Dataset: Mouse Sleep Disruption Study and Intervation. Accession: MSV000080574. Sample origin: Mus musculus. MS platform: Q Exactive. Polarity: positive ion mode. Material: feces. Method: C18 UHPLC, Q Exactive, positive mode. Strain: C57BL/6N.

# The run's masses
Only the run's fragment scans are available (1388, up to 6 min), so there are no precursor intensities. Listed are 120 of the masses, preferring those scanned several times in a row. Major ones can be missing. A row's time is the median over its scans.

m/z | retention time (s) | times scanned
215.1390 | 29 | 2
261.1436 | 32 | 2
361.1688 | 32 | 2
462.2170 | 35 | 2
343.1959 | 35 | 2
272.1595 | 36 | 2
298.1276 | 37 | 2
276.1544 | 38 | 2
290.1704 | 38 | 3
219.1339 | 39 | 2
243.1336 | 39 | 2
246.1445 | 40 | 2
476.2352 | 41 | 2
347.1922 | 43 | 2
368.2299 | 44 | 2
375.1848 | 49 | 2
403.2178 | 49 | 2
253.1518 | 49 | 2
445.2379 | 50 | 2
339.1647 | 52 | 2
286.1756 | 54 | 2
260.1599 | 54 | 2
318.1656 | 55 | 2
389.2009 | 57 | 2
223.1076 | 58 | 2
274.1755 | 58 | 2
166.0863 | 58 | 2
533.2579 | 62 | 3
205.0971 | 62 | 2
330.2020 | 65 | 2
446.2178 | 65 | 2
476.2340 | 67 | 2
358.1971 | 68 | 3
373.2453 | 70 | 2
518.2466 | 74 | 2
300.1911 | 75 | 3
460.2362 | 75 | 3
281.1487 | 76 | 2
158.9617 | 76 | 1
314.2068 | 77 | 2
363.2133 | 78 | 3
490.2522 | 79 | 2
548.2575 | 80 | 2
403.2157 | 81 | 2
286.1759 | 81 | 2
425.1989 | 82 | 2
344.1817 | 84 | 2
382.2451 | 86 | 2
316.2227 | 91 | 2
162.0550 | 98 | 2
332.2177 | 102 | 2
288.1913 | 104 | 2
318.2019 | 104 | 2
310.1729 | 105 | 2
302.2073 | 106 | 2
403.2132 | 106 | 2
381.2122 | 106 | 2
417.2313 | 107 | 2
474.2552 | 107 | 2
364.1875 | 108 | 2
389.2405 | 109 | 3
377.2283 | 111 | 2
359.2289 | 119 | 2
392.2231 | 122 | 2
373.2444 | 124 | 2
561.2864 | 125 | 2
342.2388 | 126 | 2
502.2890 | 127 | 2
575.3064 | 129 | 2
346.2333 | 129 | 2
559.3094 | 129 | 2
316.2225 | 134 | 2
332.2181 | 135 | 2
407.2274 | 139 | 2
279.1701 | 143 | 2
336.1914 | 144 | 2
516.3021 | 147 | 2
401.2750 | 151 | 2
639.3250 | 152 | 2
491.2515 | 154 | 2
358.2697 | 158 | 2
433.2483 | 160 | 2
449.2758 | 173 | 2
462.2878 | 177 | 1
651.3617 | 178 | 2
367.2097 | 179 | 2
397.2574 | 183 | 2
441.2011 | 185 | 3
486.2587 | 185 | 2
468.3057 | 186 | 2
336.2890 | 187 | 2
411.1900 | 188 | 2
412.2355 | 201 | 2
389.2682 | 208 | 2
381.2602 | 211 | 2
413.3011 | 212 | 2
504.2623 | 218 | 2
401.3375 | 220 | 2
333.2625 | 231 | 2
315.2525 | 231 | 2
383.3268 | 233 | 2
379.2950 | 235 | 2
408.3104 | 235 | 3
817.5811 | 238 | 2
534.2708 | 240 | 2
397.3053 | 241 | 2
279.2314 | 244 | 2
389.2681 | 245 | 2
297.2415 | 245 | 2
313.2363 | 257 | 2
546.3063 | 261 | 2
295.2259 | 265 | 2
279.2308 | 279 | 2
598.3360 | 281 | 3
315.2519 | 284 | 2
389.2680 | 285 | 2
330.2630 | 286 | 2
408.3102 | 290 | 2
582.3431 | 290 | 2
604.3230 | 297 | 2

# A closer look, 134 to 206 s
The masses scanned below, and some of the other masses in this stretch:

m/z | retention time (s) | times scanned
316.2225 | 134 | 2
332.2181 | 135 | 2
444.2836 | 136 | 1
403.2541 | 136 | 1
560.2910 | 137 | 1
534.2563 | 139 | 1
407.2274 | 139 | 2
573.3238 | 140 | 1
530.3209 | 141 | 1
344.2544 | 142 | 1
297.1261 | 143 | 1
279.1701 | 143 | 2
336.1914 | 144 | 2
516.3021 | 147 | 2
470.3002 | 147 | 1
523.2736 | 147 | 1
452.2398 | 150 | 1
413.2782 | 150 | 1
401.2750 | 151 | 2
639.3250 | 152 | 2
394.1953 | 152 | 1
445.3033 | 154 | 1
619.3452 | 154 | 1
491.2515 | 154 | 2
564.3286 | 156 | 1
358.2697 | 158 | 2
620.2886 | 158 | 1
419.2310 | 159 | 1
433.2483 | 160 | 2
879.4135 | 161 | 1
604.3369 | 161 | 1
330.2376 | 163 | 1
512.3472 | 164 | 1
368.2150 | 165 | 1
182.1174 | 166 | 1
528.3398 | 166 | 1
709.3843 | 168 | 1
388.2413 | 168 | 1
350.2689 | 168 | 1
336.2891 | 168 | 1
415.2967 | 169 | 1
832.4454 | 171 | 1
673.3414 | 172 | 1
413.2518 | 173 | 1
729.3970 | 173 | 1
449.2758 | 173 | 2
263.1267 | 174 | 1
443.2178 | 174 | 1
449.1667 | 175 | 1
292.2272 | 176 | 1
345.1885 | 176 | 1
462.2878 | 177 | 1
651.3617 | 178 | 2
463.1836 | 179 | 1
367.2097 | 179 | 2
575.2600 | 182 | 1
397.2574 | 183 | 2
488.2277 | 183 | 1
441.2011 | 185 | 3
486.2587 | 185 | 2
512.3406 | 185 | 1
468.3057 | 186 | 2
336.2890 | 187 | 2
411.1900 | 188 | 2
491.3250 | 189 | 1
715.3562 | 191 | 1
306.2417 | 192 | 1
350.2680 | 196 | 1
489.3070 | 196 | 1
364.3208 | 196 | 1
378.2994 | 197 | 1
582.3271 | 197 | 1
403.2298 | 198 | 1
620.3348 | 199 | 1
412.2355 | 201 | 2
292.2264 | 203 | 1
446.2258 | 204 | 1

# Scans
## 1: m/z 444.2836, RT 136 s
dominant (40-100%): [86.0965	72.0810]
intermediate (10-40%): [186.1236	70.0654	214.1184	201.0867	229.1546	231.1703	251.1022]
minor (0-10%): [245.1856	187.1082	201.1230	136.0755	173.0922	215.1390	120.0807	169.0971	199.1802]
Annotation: Likely formula C20H37N5O6 ([M+H]+, ion C20H38N5O6+). Estimated probability 0.95.
Peaks:
70.0654 = C4H8N+
72.0810 = C4H10N+
86.0965 = C5H12N+
136.0755 = C8H10NO+
169.0971 = C8H13N2O2+
173.0922 = C7H13N2O3+
186.1236 = C8H16N3O2+
187.1082 = C8H15N2O3+
199.1802 = C11H23N2O+
201.0867 = C8H13N2O4+
201.1230 = C9H17N2O3+
214.1184 = C9H16N3O3+
215.1390 = C10H19N2O3+
229.1546 = C11H21N2O3+
231.1703 = C11H23N2O3+
245.1856 = C12H25N2O3+

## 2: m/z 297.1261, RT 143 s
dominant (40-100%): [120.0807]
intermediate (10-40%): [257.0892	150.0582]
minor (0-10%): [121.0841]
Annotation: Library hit: H-Phe-Met-OH; C14H20N2O3S; [M+H]+; CSCCC(NC(=O)C(N)Cc1ccccc1)C(=O)O. Belongs to Organic acids and derivatives / Carboxylic acids and derivatives.
Peaks:
150.0582 = C5H12NO2S+ (piece *NC(CCSC)C(=O)O)

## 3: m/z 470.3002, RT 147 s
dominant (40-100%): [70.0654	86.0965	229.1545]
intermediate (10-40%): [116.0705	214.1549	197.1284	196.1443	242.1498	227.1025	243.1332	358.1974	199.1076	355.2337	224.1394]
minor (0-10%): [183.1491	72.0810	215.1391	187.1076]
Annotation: Likely formula C22H39N5O6 ([M+H]+, ion C22H40N5O6+). Estimated probability 0.98.
Peaks:
70.0654 = C4H8N+
72.0810 = C4H10N+
86.0965 = C5H12N+
116.0705 = C5H10NO2+
183.1491 = C10H19N2O+
187.1076 = C8H15N2O3+
196.1443 = C10H18N3O+
197.1284 = C10H17N2O2+
199.1076 = C9H15N2O3+
214.1549 = C10H20N3O2+
215.1391 = C10H19N2O3+
224.1394 = C11H18N3O2+
227.1025 = C10H15N2O4+
229.1545 = C11H21N2O3+
242.1498 = C11H20N3O3+
243.1332 = C11H19N2O4+
355.2337 = C17H31N4O4+
358.1974 = C16H28N3O6+
Chance of each structure for C22H39N5O6 [M+H]+:
Gln-Leu-Leu-Pro, CC(C)CC(NC(=O)C(N)CCC(N)=O)C(=O)NC(CC(C)C)C(=O)N1CCCC1C(=O)O, p=0.08
CCC(C)C(NC(=O)C(N)CCC(N)=O)C(=O)NC(CC(C)C)C(=O)N1CCCC1C(=O)O (in silico), p=0.05
other, p=0.87

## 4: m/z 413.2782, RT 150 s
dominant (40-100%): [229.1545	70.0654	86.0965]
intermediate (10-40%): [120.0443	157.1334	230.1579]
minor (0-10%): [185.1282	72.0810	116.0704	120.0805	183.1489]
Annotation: Likely formula C20H36N4O5 ([M+H]+, ion C20H37N4O5+). Estimated probability 1.00. Likely class: Polypeptides.
Peaks:
70.0654 = C4H8N+
72.0810 = C4H10N+
86.0965 = C5H12N+
116.0704 = C5H10NO2+
120.0443 = C7H6NO+
157.1334 = C8H17N2O+
183.1489 = C10H19N2O+
185.1282 = C9H17N2O2+
229.1545 = C11H21N2O3+

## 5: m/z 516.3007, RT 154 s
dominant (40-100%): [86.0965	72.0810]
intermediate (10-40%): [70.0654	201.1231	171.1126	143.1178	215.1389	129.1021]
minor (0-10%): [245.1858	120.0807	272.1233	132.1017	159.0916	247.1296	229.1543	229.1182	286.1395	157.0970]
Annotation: Likely formula C23H41N5O8 ([M+H]+, ion C23H42N5O8+). Estimated probability 0.91.
Peaks:
70.0654 = C4H8N+
72.0810 = C4H10N+
86.0965 = C5H12N+
132.1017 = C6H14NO2+
143.1178 = C7H15N2O+
157.0970 = C7H13N2O2+
159.0916 = C10H11N2+
171.1126 = C8H15N2O2+
201.1231 = C9H17N2O3+
215.1389 = C10H19N2O3+
229.1182 = C10H17N2O4+
229.1543 = C11H21N2O3+
245.1858 = C12H25N2O3+
247.1296 = C10H19N2O5+
272.1233 = C11H18N3O5+
286.1395 = C12H20N3O5+

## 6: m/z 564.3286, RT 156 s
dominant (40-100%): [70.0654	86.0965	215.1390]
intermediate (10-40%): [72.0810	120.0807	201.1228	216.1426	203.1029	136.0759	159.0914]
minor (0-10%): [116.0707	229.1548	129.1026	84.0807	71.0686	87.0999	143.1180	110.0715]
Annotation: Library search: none. Formula candidates: C29H46N3O8+ 0.11. By mass alone: 159.0914 C10H11N2+, 143.1180 C7H15N2O+, 136.0759 C8H10NO+, 116.0707 C5H10NO2+, 86.0965 C5H12N+, 84.0807 C5H10N+, 72.0810 C4H10N+, 70.0654 C4H8N+.

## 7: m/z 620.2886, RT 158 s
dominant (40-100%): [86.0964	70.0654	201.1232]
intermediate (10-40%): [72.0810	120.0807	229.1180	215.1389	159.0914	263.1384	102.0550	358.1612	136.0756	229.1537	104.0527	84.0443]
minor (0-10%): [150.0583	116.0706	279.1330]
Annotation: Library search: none. Formula: undetermined. By mass alone: 159.0914 C10H11N2+, 136.0756 C8H10NO+, 116.0706 C5H10NO2+, 102.0550 C4H8NO2+, 86.0964 C5H12N+, 84.0443 C4H6NO+, 72.0810 C4H10N+, 70.0654 C4H8N+.

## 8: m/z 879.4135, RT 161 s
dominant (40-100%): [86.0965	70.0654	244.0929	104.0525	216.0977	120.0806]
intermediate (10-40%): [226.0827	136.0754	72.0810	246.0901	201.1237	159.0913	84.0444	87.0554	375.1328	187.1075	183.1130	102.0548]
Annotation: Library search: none. Formula: undetermined. By mass alone: 159.0913 C10H11N2+, 102.0548 C4H8NO2+, 87.0554 C3H7N2O+, 86.0965 C5H12N+, 84.0444 C4H6NO+, 72.0810 C4H10N+, 70.0654 C4H8N+.

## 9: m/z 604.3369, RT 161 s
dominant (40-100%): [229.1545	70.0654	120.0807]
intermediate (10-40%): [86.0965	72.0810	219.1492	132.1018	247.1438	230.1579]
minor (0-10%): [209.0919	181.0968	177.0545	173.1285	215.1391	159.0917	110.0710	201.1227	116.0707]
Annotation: Ion formula C30H46N5O8+; adduct and structure open. Estimated probability 0.95. Likely class: Polypeptides.
Peaks:
70.0654 = C4H8N+
72.0810 = C4H10N+
86.0965 = C5H12N+
110.0710 = C5H8N3+
116.0707 = C5H10NO2+
132.1018 = C6H14NO2+
159.0917 = C10H11N2+
173.1285 = C8H17N2O2+
177.0545 = C10H9O3+
181.0968 = C9H13N2O2+
201.1227 = C9H17N2O3+
209.0919 = C10H13N2O3+
215.1391 = C10H19N2O3+
219.1492 = C13H19N2O+
229.1545 = C11H21N2O3+
247.1438 = C14H19N2O2+

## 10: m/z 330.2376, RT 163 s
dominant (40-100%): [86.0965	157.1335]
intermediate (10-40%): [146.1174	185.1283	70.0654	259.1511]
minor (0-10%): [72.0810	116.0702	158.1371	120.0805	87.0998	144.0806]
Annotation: Likely formula C16H31N3O4 ([M+H]+, ion C16H32N3O4+). Estimated probability 0.98. Likely class: Polypeptides.
Peaks:
70.0654 = C4H8N+
72.0810 = C4H10N+
86.0965 = C5H12N+
116.0702 = C5H10NO2+
144.0806 = C10H10N+
146.1174 = C7H16NO2+
157.1335 = C8H17N2O+
185.1283 = C9H17N2O2+

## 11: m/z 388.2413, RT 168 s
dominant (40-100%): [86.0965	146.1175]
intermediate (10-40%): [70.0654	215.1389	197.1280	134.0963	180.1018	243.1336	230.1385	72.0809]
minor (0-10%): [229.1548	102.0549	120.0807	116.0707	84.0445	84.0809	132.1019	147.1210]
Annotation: Best ion formula, uncertain: C18H34N3O6+. A better scan would help confirm this. Estimated probability 0.52.
Peaks:
70.0654 = C4H8N+
72.0809 = C4H10N+
84.0445 = C4H6NO+
84.0809 = C5H10N+
86.0965 = C5H12N+
102.0549 = C4H8NO2+
116.0707 = C5H10NO2+
132.1019 = C6H14NO2+
134.0963 = C9H12N+
146.1175 = C7H16NO2+
180.1018 = C10H14NO2+
197.1280 = C10H17N2O2+
215.1389 = C10H19N2O3+
229.1548 = C11H21N2O3+
230.1385 = C11H20NO4+
243.1336 = C11H19N2O4+

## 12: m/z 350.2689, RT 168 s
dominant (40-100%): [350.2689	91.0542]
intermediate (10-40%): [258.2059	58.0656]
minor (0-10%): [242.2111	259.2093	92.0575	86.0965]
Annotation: Ion formula C21H36NO3+; adduct and structure open. Estimated probability 0.92.
Peaks:
58.0656 = C3H8N+
86.0965 = C5H12N+
91.0542 = C7H7+
242.2111 = C14H28NO2+
258.2059 = C14H28NO3+
350.2689 = C21H36NO3+ (precursor)

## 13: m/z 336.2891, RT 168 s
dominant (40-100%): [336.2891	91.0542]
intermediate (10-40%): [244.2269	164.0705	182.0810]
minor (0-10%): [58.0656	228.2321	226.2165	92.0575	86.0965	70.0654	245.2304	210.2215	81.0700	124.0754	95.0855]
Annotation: Ion formula C21H38NO2+; adduct and structure open. Estimated probability 0.92.
Peaks:
58.0656 = C3H8N+
70.0654 = C4H8N+
81.0700 = C6H9+
86.0965 = C5H12N+
91.0542 = C7H7+
95.0855 = C7H11+
124.0754 = C7H10NO+
210.2215 = C14H28N+
226.2165 = C14H28NO+
228.2321 = C14H30NO+
244.2269 = C14H30NO2+
336.2891 = C21H38NO2+ (precursor)

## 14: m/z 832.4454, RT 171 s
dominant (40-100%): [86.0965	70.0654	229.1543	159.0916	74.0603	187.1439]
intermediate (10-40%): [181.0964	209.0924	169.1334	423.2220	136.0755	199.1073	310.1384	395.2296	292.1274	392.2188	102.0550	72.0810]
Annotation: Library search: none. Formula: undetermined. By mass alone: 159.0916 C10H11N2+, 102.0550 C4H8NO2+, 86.0965 C5H12N+, 74.0603 C3H8NO+, 72.0810 C4H10N+, 70.0654 C4H8N+.

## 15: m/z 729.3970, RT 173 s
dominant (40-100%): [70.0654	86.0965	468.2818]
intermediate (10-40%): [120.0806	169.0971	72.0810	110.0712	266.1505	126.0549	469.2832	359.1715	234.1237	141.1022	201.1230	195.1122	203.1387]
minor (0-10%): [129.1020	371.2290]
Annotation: Likely formula C35H52N8O9 ([M+H]+, ion C35H53N8O9+). Estimated probability 0.90. Likely class: Polypeptides.
Peaks:
70.0654 = C4H8N+
72.0810 = C4H10N+
86.0965 = C5H12N+
110.0712 = C5H8N3+
126.0549 = C6H8NO2+
141.1022 = C7H13N2O+
169.0971 = C8H13N2O2+
195.1122 = C10H15N2O2+
201.1230 = C9H17N2O3+
203.1387 = C9H19N2O3+
234.1237 = C12H16N3O2+
266.1505 = C13H20N3O3+
468.2818 = C22H38N5O6+
Chance of each structure for C35H52N8O9 [M+H]+:
CC(C)CC(NC(=O)C(C)NC(=O)C1CCCN1C(=O)C1CCCN1C(=O)C(Cc1ccccc1)NC(=O)C(N)CC(N)=O)C(=O)NC(C)C(=O)O (in silico), p=0.19
other, p=0.81

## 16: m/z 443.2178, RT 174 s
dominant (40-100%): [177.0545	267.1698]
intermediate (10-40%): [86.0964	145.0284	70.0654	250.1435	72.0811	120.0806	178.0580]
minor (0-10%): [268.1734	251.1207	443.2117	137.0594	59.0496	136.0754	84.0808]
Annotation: Ion formula C24H31N2O6+; adduct and structure open. Estimated probability 0.98. Likely class: Cinnamic acids and derivatives.
Peaks:
59.0496 = C3H7O+
70.0654 = C4H8N+
72.0811 = C4H10N+
84.0808 = C5H10N+
86.0964 = C5H12N+
136.0754 = C8H10NO+
137.0594 = C8H9O2+
145.0284 = C9H5O2+
177.0545 = C10H9O3+
250.1435 = C14H20NO3+
267.1698 = C14H23N2O3+

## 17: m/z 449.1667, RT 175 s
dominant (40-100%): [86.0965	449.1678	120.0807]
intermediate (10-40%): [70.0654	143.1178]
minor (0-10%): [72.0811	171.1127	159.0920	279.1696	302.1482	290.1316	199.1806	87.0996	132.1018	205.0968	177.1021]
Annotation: Likely formula C23H26N2O6 ([M+Na]+, ion C23H26N2NaO6+). This ion alone may not settle the call. Estimated probability 0.92.
Peaks:
70.0654 = C4H8N+
72.0811 = C4H10N+
86.0965 = C5H12N+
132.1018 = C6H14NO2+
143.1178 = C7H15N2O+
159.0920 = C10H11N2+
171.1127 = C8H15N2O2+
177.1021 = C10H13N2O+
205.0968 = C11H13N2O2+
279.1696 = C15H23N2O3+
449.1678 = C23H26N2NaO6+ (precursor)

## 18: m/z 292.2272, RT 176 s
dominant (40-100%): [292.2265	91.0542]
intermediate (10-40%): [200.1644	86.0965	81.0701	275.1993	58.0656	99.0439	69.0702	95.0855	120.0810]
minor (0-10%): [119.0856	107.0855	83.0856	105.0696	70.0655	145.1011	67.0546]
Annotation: Ion formula C18H30NO2+; adduct and structure open. Estimated probability 0.97.
Peaks:
58.0656 = C3H8N+
67.0546 = C5H7+
69.0702 = C5H9+
70.0655 = C4H8N+
81.0701 = C6H9+
83.0856 = C6H11+
86.0965 = C5H12N+
91.0542 = C7H7+
95.0855 = C7H11+
99.0439 = C5H7O2+
105.0696 = C8H9+
107.0855 = C8H11+
119.0856 = C9H11+
145.1011 = C11H13+
200.1644 = C11H22NO2+
275.1993 = C18H27O2+
292.2265 = C18H30NO2+ (precursor)

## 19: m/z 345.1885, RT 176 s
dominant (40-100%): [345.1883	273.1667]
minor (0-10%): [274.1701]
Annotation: Likely formula C15H30O7 ([M+Na]+, ion C15H30NaO7+). Estimated probability 0.98.
Peaks:
273.1667 = C12H26NaO5+
345.1883 = C15H30NaO7+ (precursor)
Chance of each structure for C15H30O7 [M+Na]+:
CC(O)COC(C)COC(C)COC(C)COCCC(=O)O, p=0.22
CC(O)COC(C)COC(C)COC(C)COC(C)C(=O)O (in silico), p=0.12
CCCCOCCOCCOCCOCCOCCC(=O)O, p=0.07
other, p=0.59

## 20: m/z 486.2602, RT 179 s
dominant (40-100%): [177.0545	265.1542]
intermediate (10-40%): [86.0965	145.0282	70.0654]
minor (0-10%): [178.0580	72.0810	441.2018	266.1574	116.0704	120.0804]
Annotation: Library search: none. Formula: undetermined. By mass alone: 116.0704 C5H10NO2+, 86.0965 C5H12N+, 72.0810 C4H10N+, 70.0654 C4H8N+.

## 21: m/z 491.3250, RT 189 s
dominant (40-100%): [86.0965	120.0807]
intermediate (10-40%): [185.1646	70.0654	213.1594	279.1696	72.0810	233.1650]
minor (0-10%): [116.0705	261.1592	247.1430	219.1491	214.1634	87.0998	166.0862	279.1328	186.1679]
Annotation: Likely formula C26H42N4O5 ([M+H]+, ion C26H43N4O5+). Estimated probability 0.98. Likely class: Polypeptides.
Peaks:
70.0654 = C4H8N+
72.0810 = C4H10N+
86.0965 = C5H12N+
116.0705 = C5H10NO2+
166.0862 = C9H12NO2+
185.1646 = C10H21N2O+
213.1594 = C11H21N2O2+
219.1491 = C13H19N2O+
233.1650 = C14H21N2O+
247.1430 = C14H19N2O2+
261.1592 = C15H21N2O2+
279.1328 = C14H19N2O4+
279.1696 = C15H23N2O3+

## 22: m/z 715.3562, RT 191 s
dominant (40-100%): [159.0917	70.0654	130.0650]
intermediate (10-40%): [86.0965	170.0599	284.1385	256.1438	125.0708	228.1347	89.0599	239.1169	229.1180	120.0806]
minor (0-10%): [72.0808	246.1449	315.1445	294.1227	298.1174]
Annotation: Likely formula C37H46N8O7 ([M+H]+, ion C37H47N8O7+). Estimated probability 0.97.
Peaks:
70.0654 = C4H8N+
72.0808 = C4H10N+
86.0965 = C5H12N+
125.0708 = C6H9N2O+
130.0650 = C9H8N+
159.0917 = C10H11N2+
170.0599 = C11H8NO+
228.1347 = C10H18N3O3+
229.1180 = C10H17N2O4+
239.1169 = C15H15N2O+
256.1438 = C15H18N3O+
284.1385 = C16H18N3O2+
294.1227 = C17H16N3O2+
298.1174 = C16H16N3O3+

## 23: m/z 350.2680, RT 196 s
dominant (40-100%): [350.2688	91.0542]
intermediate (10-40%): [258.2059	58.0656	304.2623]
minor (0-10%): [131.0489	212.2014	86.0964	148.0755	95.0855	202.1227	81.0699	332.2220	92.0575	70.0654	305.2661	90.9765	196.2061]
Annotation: Likely formula C21H36NO3 ([M]+, ion C21H36NO3+). Estimated probability 0.77.
Peaks:
58.0656 = C3H8N+
70.0654 = C4H8N+
81.0699 = C6H9+
86.0964 = C5H12N+
91.0542 = C7H7+
95.0855 = C7H11+
131.0489 = C9H7O+
148.0755 = C9H10NO+
196.2061 = C13H26N+
212.2014 = C13H26NO+
258.2059 = C14H28NO3+
304.2623 = C20H34NO+
350.2688 = C21H36NO3+ (precursor)
Chance of each structure for C21H36NO3 [M]+:
C[N+](C)(CCCCCCCCCCC(O)C(=O)O)Cc1ccccc1 (in silico), p=0.15
other, p=0.85

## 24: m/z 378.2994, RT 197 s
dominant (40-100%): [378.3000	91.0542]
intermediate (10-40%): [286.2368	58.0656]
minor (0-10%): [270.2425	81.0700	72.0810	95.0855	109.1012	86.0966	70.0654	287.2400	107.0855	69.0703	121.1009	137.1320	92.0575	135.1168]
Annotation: Ion formula C23H40NO3+; adduct and structure open. Estimated probability 0.96.
Peaks:
58.0656 = C3H8N+
69.0703 = C5H9+
70.0654 = C4H8N+
72.0810 = C4H10N+
81.0700 = C6H9+
86.0966 = C5H12N+
91.0542 = C7H7+
95.0855 = C7H11+
107.0855 = C8H11+
109.1012 = C8H13+
121.1009 = C9H13+
135.1168 = C10H15+
137.1320 = C10H17+
270.2425 = C16H32NO2+
286.2368 = C16H32NO3+
378.3000 = C23H40NO3+ (precursor)

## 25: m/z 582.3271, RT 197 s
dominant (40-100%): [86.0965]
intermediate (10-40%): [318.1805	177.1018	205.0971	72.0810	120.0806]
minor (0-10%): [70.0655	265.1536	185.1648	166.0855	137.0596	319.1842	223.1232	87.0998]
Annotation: Likely formula C31H43N5O6 ([M+H]+, ion C31H44N5O6+). Estimated probability 0.99.
Peaks:
70.0655 = C4H8N+
72.0810 = C4H10N+
86.0965 = C5H12N+
137.0596 = C8H9O2+
166.0855 = C9H12NO2+
177.1018 = C10H13N2O+
185.1648 = C10H21N2O+
205.0971 = C11H13N2O2+
223.1232 = C15H15N2+
265.1536 = C14H21N2O3+
318.1805 = C17H24N3O3+
Chance of each structure for C31H43N5O6 [M+H]+:
CCC(C)C(NC(=O)C(Cc1ccccc1)NC(=O)CN)C(=O)NC(C(=O)NC(Cc1ccccc1)C(=O)O)C(C)C (in silico), p=0.20
other, p=0.80

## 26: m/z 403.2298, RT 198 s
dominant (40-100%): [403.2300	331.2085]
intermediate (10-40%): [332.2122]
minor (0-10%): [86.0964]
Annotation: Likely formula C18H36O8 ([M+Na]+, ion C18H36NaO8+). Estimated probability 0.95.
Peaks:
331.2085 = C15H32NaO6+
403.2300 = C18H36NaO8+ (precursor)
Chance of each structure for C18H36O8 [M+Na]+:
CCC(C)COCCOCCOCCOCCOCCOCCC(=O)O, p=0.24
CC(O)COC(C)COC(C)COC(C)COC(C)COCCC(=O)O, p=0.23
CCCCCOCCOCCOCCOCCOCCOCCC(=O)O, p=0.04
other, p=0.49

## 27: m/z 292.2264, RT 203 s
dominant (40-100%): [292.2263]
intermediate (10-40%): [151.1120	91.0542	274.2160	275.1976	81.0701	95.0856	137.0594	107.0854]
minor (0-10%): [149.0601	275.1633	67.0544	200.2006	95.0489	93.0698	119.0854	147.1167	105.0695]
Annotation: Ion formula C18H30NO2+; adduct and structure open. Possibly formed in the source. Estimated probability 0.99.
Peaks:
67.0544 = C5H7+
81.0701 = C6H9+
91.0542 = C7H7+
93.0698 = C7H9+
95.0489 = C6H7O+
95.0856 = C7H11+
105.0695 = C8H9+
107.0854 = C8H11+
119.0854 = C9H11+
137.0594 = C8H9O2+
147.1167 = C11H15+
149.0601 = C9H9O2+
151.1120 = C10H15O+
200.2006 = C12H26NO+
274.2160 = C18H28NO+
292.2263 = C18H30NO2+ (precursor)

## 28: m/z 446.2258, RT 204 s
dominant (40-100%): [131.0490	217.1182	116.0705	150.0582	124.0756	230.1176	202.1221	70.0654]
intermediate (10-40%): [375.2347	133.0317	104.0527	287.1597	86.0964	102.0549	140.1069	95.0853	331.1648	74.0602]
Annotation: Likely formula C23H31N3O6 ([M+H]+, ion C23H32N3O6+). Estimated probability 0.87.
Peaks:
70.0654 = C4H8N+
74.0602 = C3H8NO+
86.0964 = C5H12N+
95.0853 = C7H11+
102.0549 = C4H8NO2+
116.0705 = C5H10NO2+
124.0756 = C7H10NO+
131.0490 = C9H7O+
140.1069 = C8H14NO+
202.1221 = C13H16NO+
217.1182 = C9H17N2O4+
230.1176 = C14H16NO2+
287.1597 = C13H23N2O5+
331.1648 = C18H23N2O4+
Chance of each structure for C23H31N3O6 [M+H]+:
CC(C)C(NC(=O)C=Cc1ccccc1)C(=O)NC(C(=O)N1CCCC1C(=O)O)C(C)O (in silico), p=0.12
other, p=0.88

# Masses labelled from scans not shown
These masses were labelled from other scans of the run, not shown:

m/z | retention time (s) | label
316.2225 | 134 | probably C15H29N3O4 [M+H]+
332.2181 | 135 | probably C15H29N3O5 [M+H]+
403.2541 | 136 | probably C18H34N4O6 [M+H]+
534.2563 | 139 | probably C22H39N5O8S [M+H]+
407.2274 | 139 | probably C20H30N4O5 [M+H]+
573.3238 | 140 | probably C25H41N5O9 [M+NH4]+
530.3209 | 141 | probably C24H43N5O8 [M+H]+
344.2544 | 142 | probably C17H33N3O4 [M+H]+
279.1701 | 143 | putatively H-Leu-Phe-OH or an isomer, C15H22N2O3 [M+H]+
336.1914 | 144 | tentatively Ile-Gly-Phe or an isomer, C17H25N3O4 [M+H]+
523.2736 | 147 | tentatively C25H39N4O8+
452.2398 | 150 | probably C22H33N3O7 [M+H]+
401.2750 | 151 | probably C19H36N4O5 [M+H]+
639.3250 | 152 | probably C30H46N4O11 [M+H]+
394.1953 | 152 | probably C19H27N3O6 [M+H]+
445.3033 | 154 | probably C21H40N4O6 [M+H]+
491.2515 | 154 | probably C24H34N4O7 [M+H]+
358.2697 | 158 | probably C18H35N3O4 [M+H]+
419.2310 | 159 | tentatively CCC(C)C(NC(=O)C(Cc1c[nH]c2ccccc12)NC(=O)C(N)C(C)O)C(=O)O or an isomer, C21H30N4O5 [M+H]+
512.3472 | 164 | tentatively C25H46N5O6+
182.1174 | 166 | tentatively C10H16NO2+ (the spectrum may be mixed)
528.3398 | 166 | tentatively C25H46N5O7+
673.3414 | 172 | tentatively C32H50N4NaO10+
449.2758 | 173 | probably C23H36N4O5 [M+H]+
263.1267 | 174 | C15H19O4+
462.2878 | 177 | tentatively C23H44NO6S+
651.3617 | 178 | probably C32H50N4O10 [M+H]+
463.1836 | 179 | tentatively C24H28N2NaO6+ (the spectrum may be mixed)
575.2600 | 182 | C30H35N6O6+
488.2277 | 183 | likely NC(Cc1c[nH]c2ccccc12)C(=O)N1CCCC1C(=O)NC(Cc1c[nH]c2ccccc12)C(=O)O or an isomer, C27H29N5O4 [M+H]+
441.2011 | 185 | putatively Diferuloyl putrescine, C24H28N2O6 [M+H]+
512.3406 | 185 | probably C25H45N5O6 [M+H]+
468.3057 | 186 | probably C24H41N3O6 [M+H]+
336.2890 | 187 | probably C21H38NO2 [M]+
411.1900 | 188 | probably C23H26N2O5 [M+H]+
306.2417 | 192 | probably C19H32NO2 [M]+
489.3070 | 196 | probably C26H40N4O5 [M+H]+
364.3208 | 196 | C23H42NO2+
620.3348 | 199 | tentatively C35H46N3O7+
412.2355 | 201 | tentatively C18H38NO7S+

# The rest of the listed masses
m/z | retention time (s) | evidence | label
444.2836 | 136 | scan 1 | probably C20H37N5O6 [M+H]+
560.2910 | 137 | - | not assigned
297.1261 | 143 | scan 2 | putatively H-Phe-Met-OH, C14H20N2O3S [M+H]+
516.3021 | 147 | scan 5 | probably C23H41N5O8 [M+H]+
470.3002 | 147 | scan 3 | probably C22H39N5O6 [M+H]+
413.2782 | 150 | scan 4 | probably C20H36N4O5 [M+H]+
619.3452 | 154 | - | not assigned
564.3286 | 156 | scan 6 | not assigned
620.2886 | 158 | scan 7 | not assigned
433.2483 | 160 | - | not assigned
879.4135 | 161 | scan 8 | not assigned
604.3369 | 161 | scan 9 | C30H46N5O8+
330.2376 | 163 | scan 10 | probably C16H31N3O4 [M+H]+
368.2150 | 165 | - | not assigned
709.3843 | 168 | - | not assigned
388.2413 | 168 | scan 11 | tentatively C18H34N3O6+
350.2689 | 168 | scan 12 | C21H36NO3+
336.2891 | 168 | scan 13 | C21H38NO2+
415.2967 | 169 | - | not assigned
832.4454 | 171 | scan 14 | not assigned
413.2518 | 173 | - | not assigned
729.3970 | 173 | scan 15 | probably C35H52N8O9 [M+H]+
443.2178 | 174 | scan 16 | C24H31N2O6+
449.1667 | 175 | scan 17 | probably C23H26N2O6 [M+Na]+
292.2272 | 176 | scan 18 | C18H30NO2+
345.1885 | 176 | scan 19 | probably C15H30O7 [M+Na]+
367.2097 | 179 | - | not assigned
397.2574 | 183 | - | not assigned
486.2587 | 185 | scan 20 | not assigned
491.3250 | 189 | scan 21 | probably C26H42N4O5 [M+H]+
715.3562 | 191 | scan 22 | probably C37H46N8O7 [M+H]+
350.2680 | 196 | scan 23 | probably C21H36NO3 [M]+
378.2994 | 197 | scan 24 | C23H40NO3+
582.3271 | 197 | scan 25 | probably C31H43N5O6 [M+H]+
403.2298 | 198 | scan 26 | probably C18H36O8 [M+Na]+
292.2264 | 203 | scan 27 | C18H30NO2+
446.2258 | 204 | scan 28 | probably C23H31N3O6 [M+H]+